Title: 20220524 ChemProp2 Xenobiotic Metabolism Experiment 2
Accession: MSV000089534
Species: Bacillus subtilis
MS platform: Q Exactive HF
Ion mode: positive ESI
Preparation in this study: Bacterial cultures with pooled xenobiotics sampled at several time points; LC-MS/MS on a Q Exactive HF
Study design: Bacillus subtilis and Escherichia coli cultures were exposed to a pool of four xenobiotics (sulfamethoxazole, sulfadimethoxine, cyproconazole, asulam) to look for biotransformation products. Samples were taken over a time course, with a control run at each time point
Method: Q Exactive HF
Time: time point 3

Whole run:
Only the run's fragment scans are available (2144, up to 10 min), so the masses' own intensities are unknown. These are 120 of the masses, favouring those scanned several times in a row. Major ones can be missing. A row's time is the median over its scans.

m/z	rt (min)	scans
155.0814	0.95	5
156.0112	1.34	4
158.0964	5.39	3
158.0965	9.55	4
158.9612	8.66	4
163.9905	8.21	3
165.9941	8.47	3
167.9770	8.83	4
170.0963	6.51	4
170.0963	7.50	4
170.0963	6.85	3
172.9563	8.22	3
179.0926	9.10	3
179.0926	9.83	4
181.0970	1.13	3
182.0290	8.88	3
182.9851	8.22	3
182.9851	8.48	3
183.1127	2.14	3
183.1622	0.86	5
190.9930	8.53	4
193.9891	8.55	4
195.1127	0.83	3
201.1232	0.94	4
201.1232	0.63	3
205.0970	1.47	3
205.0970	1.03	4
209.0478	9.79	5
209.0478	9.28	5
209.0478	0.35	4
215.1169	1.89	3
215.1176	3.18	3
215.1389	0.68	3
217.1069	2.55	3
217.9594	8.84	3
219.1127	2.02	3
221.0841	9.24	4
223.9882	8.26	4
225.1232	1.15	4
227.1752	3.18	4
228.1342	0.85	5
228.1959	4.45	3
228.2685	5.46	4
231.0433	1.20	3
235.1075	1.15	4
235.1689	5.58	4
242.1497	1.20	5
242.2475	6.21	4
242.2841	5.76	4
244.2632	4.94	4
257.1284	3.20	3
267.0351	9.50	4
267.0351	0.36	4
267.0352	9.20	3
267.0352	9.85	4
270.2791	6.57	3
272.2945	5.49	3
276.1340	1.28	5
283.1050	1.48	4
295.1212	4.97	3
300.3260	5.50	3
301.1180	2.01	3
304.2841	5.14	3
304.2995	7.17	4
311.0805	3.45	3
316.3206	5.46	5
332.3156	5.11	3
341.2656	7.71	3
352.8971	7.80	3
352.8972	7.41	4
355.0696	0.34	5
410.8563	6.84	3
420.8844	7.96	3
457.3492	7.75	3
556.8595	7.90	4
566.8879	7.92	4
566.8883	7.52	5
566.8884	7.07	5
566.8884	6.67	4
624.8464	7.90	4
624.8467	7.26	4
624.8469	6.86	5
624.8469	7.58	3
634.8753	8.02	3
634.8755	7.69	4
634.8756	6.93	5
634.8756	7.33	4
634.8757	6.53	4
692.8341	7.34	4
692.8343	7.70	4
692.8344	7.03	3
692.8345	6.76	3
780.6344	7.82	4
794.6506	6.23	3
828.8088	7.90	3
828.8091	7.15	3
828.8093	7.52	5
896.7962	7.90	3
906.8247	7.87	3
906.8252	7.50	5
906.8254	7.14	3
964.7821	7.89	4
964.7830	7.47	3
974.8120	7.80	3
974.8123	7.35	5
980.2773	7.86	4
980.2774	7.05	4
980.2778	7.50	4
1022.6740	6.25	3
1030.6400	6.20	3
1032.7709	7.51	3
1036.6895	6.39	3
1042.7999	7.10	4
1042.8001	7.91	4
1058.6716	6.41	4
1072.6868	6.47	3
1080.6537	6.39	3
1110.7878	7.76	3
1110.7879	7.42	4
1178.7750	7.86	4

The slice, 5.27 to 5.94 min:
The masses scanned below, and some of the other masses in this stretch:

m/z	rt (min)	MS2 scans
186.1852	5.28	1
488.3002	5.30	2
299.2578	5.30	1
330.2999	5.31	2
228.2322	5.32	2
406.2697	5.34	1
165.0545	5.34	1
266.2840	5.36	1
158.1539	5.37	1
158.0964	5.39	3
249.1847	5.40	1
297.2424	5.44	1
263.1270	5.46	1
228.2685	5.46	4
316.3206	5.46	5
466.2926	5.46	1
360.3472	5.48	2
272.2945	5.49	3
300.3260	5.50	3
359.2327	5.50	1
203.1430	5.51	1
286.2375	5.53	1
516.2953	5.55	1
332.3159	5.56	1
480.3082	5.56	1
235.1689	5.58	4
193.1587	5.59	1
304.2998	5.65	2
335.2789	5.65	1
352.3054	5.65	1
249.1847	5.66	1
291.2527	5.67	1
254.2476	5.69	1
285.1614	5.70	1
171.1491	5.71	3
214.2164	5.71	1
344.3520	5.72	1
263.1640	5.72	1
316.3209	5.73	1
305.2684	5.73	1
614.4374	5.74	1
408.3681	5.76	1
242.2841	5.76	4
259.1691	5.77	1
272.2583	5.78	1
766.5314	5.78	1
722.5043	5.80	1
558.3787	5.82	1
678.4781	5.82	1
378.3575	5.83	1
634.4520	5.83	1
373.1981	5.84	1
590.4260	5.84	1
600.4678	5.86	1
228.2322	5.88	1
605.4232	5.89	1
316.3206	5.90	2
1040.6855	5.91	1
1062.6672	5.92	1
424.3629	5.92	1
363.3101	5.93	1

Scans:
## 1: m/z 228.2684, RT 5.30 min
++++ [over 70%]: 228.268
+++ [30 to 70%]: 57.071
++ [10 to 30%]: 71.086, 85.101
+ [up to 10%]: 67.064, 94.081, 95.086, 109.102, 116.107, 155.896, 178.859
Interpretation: Ion formula C15H34N+; adduct and structure open.
Peak formulas, by exact mass: 57.071 C4H9+; 71.086 C5H11+; 85.101 C6H13+; 228.268 precursor

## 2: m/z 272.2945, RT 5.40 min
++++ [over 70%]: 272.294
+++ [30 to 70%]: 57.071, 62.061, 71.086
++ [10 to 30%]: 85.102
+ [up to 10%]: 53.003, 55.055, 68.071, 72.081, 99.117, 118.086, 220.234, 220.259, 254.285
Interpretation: Ion C17H38NO+, likely [M+H]+ of C17H37NO; structure open.
Ranked candidates for C17H37NO [M+H]+: CCCCCCCCCCCCCC(C)NCCO (in silico) 0.12; 2-pentadecoxyethanamine, CCCCCCCCCCCCCCCOCCN 0.10; none of these 0.78
Peak formulas, by exact mass: 57.071 C4H9+; 62.061 C2H8NO+; 71.086 C5H11+; 72.081 C4H10N+; 85.102 C6H13+; 272.294 precursor

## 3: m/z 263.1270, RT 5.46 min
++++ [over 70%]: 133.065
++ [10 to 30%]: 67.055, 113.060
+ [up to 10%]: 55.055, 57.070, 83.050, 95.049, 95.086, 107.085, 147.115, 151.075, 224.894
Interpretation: Ion formula C15H19O4+; adduct and structure open.
Peak formulas, by exact mass: 55.055 C4H7+; 57.070 C4H9+; 67.055 C5H7+; 83.050 C5H7O+; 95.049 C6H7O+; 107.085 C8H11+; 113.060 C6H9O2+; 133.065 C9H9O+; 151.075 C9H11O2+

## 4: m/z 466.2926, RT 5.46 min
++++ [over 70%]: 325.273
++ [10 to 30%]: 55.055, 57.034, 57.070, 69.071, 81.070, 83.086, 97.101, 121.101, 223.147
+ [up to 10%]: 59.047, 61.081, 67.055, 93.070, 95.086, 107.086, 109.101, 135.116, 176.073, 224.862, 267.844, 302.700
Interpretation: Fragments are those of a lysophosphatidylethanolamine. Mass fits LPE 17:1, C22H44NO7P, as [M+H]+.
Peak formulas, by exact mass: 55.055 C4H7+; 57.034 C3H5O+; 57.070 C4H9+; 67.055 C5H7+; 69.071 C5H9+; 81.070 C6H9+; 83.086 C6H11+; 93.070 C7H9+; 95.086 C7H11+; 97.101 C7H13+; 107.086 C8H11+; 109.101 C8H13+; 121.101 C9H13+; 135.116 C10H15+; 223.147 C10H24O3P+; 325.273 C20H37O3+

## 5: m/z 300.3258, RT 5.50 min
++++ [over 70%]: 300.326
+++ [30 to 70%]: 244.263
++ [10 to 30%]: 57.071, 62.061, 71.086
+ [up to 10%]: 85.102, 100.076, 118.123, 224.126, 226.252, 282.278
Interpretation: Ion C19H42NO+, likely [M+H]+ of C19H41NO; structure open. Likely class: Organonitrogen compounds.
Peak formulas, by exact mass: 57.071 C4H9+; 62.061 C2H8NO+; 71.086 C5H11+; 85.102 C6H13+; 118.123 C6H16NO+; 226.252 C15H32N+ (C4H10O lost); 244.263 C15H34NO+ (C4H8 lost); 300.326 precursor

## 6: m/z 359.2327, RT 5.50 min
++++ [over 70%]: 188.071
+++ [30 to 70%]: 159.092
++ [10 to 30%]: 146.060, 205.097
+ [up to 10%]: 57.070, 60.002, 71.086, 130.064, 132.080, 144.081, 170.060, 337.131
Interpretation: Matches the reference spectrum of C10:0 N-Acyl Tryptophan. Formula C21H30N2O3, ion [M+H]+, structure CCCCCCCCCC(=O)NC(Cc1c[nH]c2ccccc12)C(=O)O.
Peak formulas, by exact mass: 130.064 C9H8N+ indolylmethyl (quinolinium); 144.081 C10H10N+; 146.060 C9H8NO+; 159.092 C10H11N2+ tryptophan immonium; 170.060 C11H8NO+; 188.071 C11H10NO2+ from *C(Cc1c[nH]c2ccccc12)C(=O)O; 205.097 C11H13N2O2+ from *NC(Cc1c[nH]c2ccccc12)C(=O)O

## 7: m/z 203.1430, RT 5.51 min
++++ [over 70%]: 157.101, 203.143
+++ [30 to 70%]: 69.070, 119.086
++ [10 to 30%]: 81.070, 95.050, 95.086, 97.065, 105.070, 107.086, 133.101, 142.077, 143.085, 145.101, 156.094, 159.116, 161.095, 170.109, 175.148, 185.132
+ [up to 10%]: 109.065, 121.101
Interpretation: Ion formula C14H19O+; adduct and structure open.
Peak formulas, by exact mass: 69.070 C5H9+; 81.070 C6H9+; 95.050 C6H7O+; 95.086 C7H11+; 97.065 C6H9O+; 105.070 C8H9+ (C6H10O lost); 107.086 C8H11+ (C6H8O lost); 109.065 C7H9O+ (C7H10 lost); 119.086 C9H11+ (C5H8O lost); 121.101 C9H13+ (C5H6O lost); 133.101 C10H13+ (C4H6O lost); 142.077 C11H10+•; 143.085 C11H11+ (C3H8O lost); 145.101 C11H13+ (C3H6O lost); 156.094 C12H12+•; 157.101 C12H13+ (C2H6O lost); 159.116 C12H15+ (C2H4O lost); 161.095 C11H13O+ (C3H6 lost); 170.109 C13H14+•; 175.148 C13H19+ (CO lost); 185.132 C14H17+ (H2O lost); 203.143 precursor

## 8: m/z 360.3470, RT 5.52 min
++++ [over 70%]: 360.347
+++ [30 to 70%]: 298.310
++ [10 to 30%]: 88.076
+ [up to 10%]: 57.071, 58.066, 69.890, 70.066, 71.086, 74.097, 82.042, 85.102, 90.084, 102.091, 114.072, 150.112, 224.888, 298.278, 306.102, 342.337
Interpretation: Ion C21H46NO3+, likely [M+H]+ of C21H45NO3; structure open.
Ranked candidates for C21H45NO3 [M+H]+: CCCCCCCCCCCCCCCN(CCO)CCOCCO (in silico) 0.22; none of these 0.78
Peak formulas, by exact mass: 57.071 C4H9+; 70.066 C4H8N+; 71.086 C5H11+; 88.076 C4H10NO+; 102.091 C5H12NO+; 298.310 C19H40NO+ (C2H6O2 lost); 342.337 C21H44NO2+ (H2O lost); 360.347 precursor

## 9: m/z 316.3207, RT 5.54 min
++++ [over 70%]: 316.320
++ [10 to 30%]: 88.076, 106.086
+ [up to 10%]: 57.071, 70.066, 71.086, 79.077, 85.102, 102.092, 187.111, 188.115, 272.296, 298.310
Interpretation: Ion formula C19H42NO2+; adduct and structure open.
Peak formulas, by exact mass: 57.071 C4H9+; 71.086 C5H11+; 85.102 C6H13+; 298.310 C19H40NO+ (H2O lost); 316.320 precursor

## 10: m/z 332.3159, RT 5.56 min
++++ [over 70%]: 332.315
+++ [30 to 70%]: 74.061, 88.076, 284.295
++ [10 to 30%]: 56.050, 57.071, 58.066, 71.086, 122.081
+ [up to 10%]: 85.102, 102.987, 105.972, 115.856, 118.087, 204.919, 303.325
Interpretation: Ion formula C19H42NO3+; adduct and structure open.
Ranked candidates for C19H42NO3 [M]+: CCCCCCCCCCCCCCC[N+](O)(CCO)CCO (in silico) 0.14; none of these 0.86
Peak formulas, by exact mass: 56.050 C3H6N+; 57.071 C4H9+; 58.066 C3H8N+; 71.086 C5H11+; 74.061 C3H8NO+; 85.102 C6H13+; 88.076 C4H10NO+; 118.087 C5H12NO2+; 122.081 C4H12NO3+; 284.295 C18H38NO+ (CH4O2 lost); 332.315 precursor

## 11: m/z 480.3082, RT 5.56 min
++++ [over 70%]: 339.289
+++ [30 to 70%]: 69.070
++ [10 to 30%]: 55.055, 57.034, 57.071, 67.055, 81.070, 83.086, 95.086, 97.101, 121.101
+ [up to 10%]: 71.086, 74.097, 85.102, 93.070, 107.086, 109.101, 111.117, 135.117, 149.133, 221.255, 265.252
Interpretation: Level 3: LPE 18:1 | C23H46NO7P | [M+H]+.
Peak formulas, by exact mass: 55.055 C4H7+; 57.034 C3H5O+; 57.071 C4H9+; 67.055 C5H7+; 69.070 C5H9+; 71.086 C5H11+; 74.097 C4H12N+; 81.070 C6H9+; 83.086 C6H11+; 85.102 C6H13+; 93.070 C7H9+; 95.086 C7H11+; 97.101 C7H13+; 107.086 C8H11+; 109.101 C8H13+; 111.117 C8H15+; 121.101 C9H13+; 135.117 C10H15+; 149.133 C11H17+; 265.252 C18H33O+; 339.289 C21H39O3+

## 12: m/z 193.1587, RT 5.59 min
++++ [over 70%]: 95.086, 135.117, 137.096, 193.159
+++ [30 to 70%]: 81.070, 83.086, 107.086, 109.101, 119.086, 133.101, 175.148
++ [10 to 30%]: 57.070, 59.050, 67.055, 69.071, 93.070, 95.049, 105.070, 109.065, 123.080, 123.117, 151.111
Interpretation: Ion C13H21O+, likely [M+H]+ of C13H20O; structure open.
Ranked candidates for C13H20O [M+H]+: beta-ionone, CC(=O)C=CC1=C(C)CCCC1(C)C 0.29; 2-methyl-3-(2,6,6-trimethylcyclohex-2-en-1-yl)prop-2-enal, CC(C=O)=CC1C(C)=CCCC1(C)C 0.04; 3a,6-dimethyl-6a-propan-2-yl-3,4-dihydro-1H-pentalen-2-one, CC1=CCC2(C)CC(=O)CC12C(C)C 0.04; CC(C)=C1CCC2(C)CC(=O)CC12C 0.03; none of these 0.60
Peak formulas, by exact mass: 57.070 C4H9+; 59.050 C3H7O+; 67.055 C5H7+; 69.071 C5H9+; 81.070 C6H9+; 83.086 C6H11+; 93.070 C7H9+; 95.049 C6H7O+ (C7H14 lost); 95.086 C7H11+ (C6H10O lost); 105.070 C8H9+ (C5H12O lost); 107.086 C8H11+ (C5H10O lost); 109.065 C7H9O+ (C6H12 lost); 109.101 C8H13+ (C5H8O lost); 119.086 C9H11+ (C4H10O lost); 123.080 C8H11O+ (C5H10 lost); 123.117 C9H15+ (C4H6O lost); 133.101 C10H13+ (C3H8O lost); 135.117 C10H15+ (C3H6O lost); 137.096 C9H13O+ (C4H8 lost); 151.111 C10H15O+ (C3H6 lost); 175.148 C13H19+ (H2O lost); 193.159 precursor

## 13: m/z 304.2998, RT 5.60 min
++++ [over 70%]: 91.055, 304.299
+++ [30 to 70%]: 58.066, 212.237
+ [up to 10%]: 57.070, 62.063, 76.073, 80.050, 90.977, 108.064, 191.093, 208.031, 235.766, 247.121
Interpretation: Benzododecinium, CCCCCCCCCCCC[N+](C)(C)Cc1ccccc1 or a close isomer (C21H38N, [M]+). Likely class: Benzene and substituted derivatives.
Peak formulas, by exact mass: 58.066 C3H8N+; 80.050 C5H6N+; 91.055 C7H7+; 212.237 C14H30N+ (C7H8 lost); 304.299 precursor

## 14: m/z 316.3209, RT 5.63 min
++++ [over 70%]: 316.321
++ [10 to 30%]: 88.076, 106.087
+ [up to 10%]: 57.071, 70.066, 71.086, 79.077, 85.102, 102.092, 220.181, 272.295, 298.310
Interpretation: Ion formula C19H42NO2+; adduct and structure open.
Peak formulas, by exact mass: 57.071 C4H9+; 71.086 C5H11+; 85.102 C6H13+; 298.310 C19H40NO+ (H2O lost); 316.321 precursor

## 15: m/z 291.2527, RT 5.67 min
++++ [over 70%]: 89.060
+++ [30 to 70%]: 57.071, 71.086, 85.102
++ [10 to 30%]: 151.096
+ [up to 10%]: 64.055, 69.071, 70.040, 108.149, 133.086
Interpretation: Ion C16H35O4+, likely [M+H]+ of C16H34O4; structure open. Likely class: Organooxygen compounds.
Ranked candidates for C16H34O4 [M+H]+: 2-[2-(2-decoxyethoxy)ethoxy]ethanol, CCCCCCCCCCOCCOCCOCCO 0.54; none of these 0.46
Peak formulas, by exact mass: 57.071 C4H9+; 69.071 C5H9+; 71.086 C5H11+; 85.102 C6H13+; 151.096 C6H15O4+

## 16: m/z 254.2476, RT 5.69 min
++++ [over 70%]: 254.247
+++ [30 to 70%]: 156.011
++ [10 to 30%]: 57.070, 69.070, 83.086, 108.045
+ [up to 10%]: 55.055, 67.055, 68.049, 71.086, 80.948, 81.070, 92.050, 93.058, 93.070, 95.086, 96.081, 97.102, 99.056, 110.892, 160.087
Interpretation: Ion formula C16H32NO+; adduct and structure open.
Peak formulas, by exact mass: 55.055 C4H7+; 57.070 C4H9+; 67.055 C5H7+; 68.049 C4H6N+; 69.070 C5H9+; 71.086 C5H11+; 81.070 C6H9+; 83.086 C6H11+; 93.070 C7H9+; 95.086 C7H11+; 96.081 C6H10N+; 97.102 C7H13+; 254.247 precursor

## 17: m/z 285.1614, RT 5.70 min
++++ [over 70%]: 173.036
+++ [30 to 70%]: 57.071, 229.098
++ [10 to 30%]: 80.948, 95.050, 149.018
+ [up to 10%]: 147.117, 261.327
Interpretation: Ion C15H26O3P+, likely [M+H]+ of C15H25O3P; structure open. Likely class: Benzene and substituted derivatives.
Ranked candidates for C15H25O3P [M+H]+: (2,4-ditert-butylphenoxy)-methylphosphinic acid, CC(C)(C)c1ccc(OP(C)(=O)O)c(C(C)(C)C)c1 0.32; (2,4-ditert-butylphenyl) methyl hydrogen phosphite, COP(O)Oc1ccc(C(C)(C)C)cc1C(C)(C)C 0.18; none of these 0.50
Peak formulas, by exact mass: 57.071 C4H9+; 147.117 C11H15+; 173.036 C7H10O3P+; 229.098 C11H18O3P+ (C4H8 lost)

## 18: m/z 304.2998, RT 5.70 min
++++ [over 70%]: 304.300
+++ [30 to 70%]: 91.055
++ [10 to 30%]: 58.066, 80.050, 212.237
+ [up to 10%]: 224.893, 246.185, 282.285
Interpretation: Benzododecinium, CCCCCCCCCCCC[N+](C)(C)Cc1ccccc1 or a close isomer (C21H38N, [M]+).
Peak formulas, by exact mass: 58.066 C3H8N+; 80.050 C5H6N+; 91.055 C7H7+; 212.237 C14H30N+ (C7H8 lost); 304.300 precursor

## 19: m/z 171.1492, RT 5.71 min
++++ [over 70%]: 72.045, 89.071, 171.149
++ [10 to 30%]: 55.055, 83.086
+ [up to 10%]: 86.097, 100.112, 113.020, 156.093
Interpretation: Ion C9H19N2O+, likely [M+H]+ of C9H18N2O; structure open.
Ranked candidates for C9H18N2O [M+H]+: 3-Cyclohexyl-1,1-dimethylurea, CN(C)C(=O)NC1CCCCC1 0.28; none of these 0.72
Peak formulas, by exact mass: 55.055 C4H7+; 72.045 C3H6NO+ (C6H13N lost); 83.086 C6H11+ (C3H8N2O lost); 89.071 C3H9N2O+ (C6H10 lost); 171.149 precursor

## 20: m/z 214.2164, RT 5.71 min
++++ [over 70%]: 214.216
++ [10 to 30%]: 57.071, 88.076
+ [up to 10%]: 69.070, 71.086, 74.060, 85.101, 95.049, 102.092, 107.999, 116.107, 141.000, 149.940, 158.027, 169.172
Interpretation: Ion C13H28NO+, likely [M+H]+ of C13H27NO; structure open.
Ranked candidates for C13H27NO [M+H]+: Tridecanamide, CCCCCCCCCCCCC(N)=O 0.50; none of these 0.50
Peak formulas, by exact mass: 57.071 C4H9+; 69.070 C5H9+; 71.086 C5H11+; 74.060 C3H8NO+; 85.101 C6H13+; 88.076 C4H10NO+; 102.092 C5H12NO+; 116.107 C6H14NO+ (C7H14 lost); 214.216 precursor

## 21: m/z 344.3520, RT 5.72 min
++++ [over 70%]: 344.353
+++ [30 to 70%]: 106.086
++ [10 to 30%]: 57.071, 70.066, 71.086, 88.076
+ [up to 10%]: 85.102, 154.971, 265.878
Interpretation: Ion formula C21H46NO2+; adduct and structure open.
Peak formulas, by exact mass: 57.071 C4H9+; 71.086 C5H11+; 85.102 C6H13+; 344.353 precursor

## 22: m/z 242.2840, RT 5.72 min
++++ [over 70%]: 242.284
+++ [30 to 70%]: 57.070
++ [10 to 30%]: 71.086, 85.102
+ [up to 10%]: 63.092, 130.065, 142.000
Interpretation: Ion formula C16H36N+; adduct and structure open.
Peak formulas, by exact mass: 57.070 C4H9+; 71.086 C5H11+; 85.102 C6H13+; 242.284 precursor

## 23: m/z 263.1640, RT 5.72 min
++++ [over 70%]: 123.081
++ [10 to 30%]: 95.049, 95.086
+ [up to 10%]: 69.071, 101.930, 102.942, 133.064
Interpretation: Ion formula C16H23O3+; adduct and structure open.
Peak formulas, by exact mass: 69.071 C5H9+; 95.049 C6H7O+; 95.086 C7H11+; 123.081 C8H11O+; 133.064 C9H9O+

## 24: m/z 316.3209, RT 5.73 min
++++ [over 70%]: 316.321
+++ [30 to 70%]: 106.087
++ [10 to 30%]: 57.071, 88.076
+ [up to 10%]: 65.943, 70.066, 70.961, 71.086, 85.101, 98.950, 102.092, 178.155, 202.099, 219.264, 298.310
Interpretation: Ion formula C19H42NO2+; adduct and structure open.
Peak formulas, by exact mass: 57.071 C4H9+; 71.086 C5H11+; 85.101 C6H13+; 298.310 C19H40NO+ (H2O lost); 316.321 precursor

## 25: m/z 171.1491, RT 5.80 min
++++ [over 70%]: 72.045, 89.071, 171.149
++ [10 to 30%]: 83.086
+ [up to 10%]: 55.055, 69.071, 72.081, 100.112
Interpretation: Ion C9H19N2O+, likely [M+H]+ of C9H18N2O; structure open.
Ranked candidates for C9H18N2O [M+H]+: 3-Cyclohexyl-1,1-dimethylurea, CN(C)C(=O)NC1CCCCC1 0.28; none of these 0.72
Peak formulas, by exact mass: 55.055 C4H7+; 72.045 C3H6NO+ (C6H13N lost); 83.086 C6H11+ (C3H8N2O lost); 89.071 C3H9N2O+ (C6H10 lost); 100.112 C6H14N+ (C3H5NO lost); 171.149 precursor

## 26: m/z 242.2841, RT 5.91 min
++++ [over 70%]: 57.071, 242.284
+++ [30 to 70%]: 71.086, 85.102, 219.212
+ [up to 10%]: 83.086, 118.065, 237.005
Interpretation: Ion formula C16H36N+; adduct and structure open.
Peak formulas, by exact mass: 57.071 C4H9+; 71.086 C5H11+; 83.086 C6H11+; 85.102 C6H13+; 242.284 precursor

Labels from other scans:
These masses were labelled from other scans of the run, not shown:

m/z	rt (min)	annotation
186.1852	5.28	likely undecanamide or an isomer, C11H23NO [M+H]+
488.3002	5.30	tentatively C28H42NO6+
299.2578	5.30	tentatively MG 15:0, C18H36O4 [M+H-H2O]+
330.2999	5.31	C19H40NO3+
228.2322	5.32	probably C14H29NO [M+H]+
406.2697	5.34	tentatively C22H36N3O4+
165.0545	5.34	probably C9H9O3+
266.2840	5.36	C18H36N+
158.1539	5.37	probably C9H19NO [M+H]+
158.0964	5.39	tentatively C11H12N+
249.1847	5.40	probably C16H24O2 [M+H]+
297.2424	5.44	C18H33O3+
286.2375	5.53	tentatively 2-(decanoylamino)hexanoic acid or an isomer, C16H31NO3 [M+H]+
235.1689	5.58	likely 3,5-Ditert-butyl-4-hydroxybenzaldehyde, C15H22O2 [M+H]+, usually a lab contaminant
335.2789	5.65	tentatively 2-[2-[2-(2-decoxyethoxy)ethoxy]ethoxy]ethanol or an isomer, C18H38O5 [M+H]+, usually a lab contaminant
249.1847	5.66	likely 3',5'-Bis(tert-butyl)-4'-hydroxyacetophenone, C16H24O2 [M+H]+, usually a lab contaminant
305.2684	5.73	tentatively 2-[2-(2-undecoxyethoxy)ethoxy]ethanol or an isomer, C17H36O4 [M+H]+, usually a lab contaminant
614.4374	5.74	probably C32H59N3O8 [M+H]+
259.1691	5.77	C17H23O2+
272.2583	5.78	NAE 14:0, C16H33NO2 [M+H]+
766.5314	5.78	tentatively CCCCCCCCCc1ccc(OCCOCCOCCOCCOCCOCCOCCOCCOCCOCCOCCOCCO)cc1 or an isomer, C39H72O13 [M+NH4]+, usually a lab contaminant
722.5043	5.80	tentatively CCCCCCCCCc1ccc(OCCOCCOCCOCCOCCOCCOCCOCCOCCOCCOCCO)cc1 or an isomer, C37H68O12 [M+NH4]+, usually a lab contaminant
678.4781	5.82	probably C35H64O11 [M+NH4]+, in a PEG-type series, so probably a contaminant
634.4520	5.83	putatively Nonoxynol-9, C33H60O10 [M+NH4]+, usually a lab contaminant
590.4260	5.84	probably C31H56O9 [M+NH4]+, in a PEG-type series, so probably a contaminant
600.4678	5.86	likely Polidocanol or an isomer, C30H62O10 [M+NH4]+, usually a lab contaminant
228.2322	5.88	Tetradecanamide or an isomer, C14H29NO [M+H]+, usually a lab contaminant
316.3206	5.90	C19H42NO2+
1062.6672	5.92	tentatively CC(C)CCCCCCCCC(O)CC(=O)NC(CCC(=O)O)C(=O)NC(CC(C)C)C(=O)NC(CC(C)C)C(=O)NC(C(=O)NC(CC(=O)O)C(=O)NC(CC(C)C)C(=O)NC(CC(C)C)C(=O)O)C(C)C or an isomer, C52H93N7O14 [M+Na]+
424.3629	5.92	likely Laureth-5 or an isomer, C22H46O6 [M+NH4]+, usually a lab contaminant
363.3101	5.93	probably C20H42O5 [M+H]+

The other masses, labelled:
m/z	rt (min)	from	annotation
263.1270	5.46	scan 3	C15H19O4+
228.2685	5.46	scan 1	C15H34N+
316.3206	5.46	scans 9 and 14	C19H42NO2+
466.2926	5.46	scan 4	LPE 17:1, C22H44NO7P [M+H]+
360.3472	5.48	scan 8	probably C21H45NO3 [M+H]+
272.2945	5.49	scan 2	probably C17H37NO [M+H]+
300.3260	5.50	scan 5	probably C19H41NO [M+H]+
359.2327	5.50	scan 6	putatively C10:0 N-Acyl Tryptophan, C21H30N2O3 [M+H]+
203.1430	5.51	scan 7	C14H19O+
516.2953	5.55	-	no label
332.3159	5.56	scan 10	C19H42NO3+
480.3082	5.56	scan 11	LPE 18:1, C23H46NO7P [M+H]+
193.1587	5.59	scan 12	probably C13H20O [M+H]+
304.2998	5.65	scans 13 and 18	Benzododecinium or an isomer, C21H38N [M]+, usually a lab contaminant
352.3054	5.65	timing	probably [M+NH4]+ of the molecule that gives 335.2789 (C18H38O5), usually a lab contaminant
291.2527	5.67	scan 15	probably C16H34O4 [M+H]+
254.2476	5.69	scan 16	C16H32NO+
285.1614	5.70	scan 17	probably C15H25O3P [M+H]+
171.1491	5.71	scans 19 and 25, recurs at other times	probably C9H18N2O [M+H]+ (perhaps background, or a peak's tail)
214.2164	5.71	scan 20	probably C13H27NO [M+H]+
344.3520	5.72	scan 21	C21H46NO2+
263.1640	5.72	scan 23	C16H23O3+
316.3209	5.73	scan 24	C19H42NO2+
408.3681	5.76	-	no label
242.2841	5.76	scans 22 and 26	C16H36N+
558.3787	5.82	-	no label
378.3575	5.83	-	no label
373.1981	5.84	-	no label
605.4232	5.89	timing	probably [M+Na]+ of the molecule that gives 600.4678 (likely Polidocanol or an isomer), usually a lab contaminant
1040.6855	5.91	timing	probably [M+H]+ of the molecule that gives 1062.6672 (C52H93N7O14)

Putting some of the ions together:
- At 5.65 min, 2 masses probably come from one molecule, tentatively 2-[2-[2-(2-decoxyethoxy)ethoxy]ethoxy]ethanol or an isomer (C18H38O5), usually a lab contaminant: 335.2789 [M+H]+ and 352.3054 [M+NH4]+.
- At 5.86 min, 2 masses probably come from one molecule, likely Polidocanol or an isomer (C30H62O10), usually a lab contaminant: 600.4678 [M+NH4]+ and 605.4232 [M+Na]+.
- At 5.92 min, 2 masses probably come from one molecule, tentatively CC(C)CCCCCCCCC(O)CC(=O)NC(CCC(=O)O)C(=O)NC(CC(C)C)C(=O)NC(CC(C)C)C(=O)NC(C(=O)NC(CC(=O)O)C(=O)NC(CC(C)C)C(=O)NC(CC(C)C)C(=O)O)C(C)C or an isomer (C52H93N7O14): 1062.6672 [M+Na]+ and 1040.6855 [M+H]+.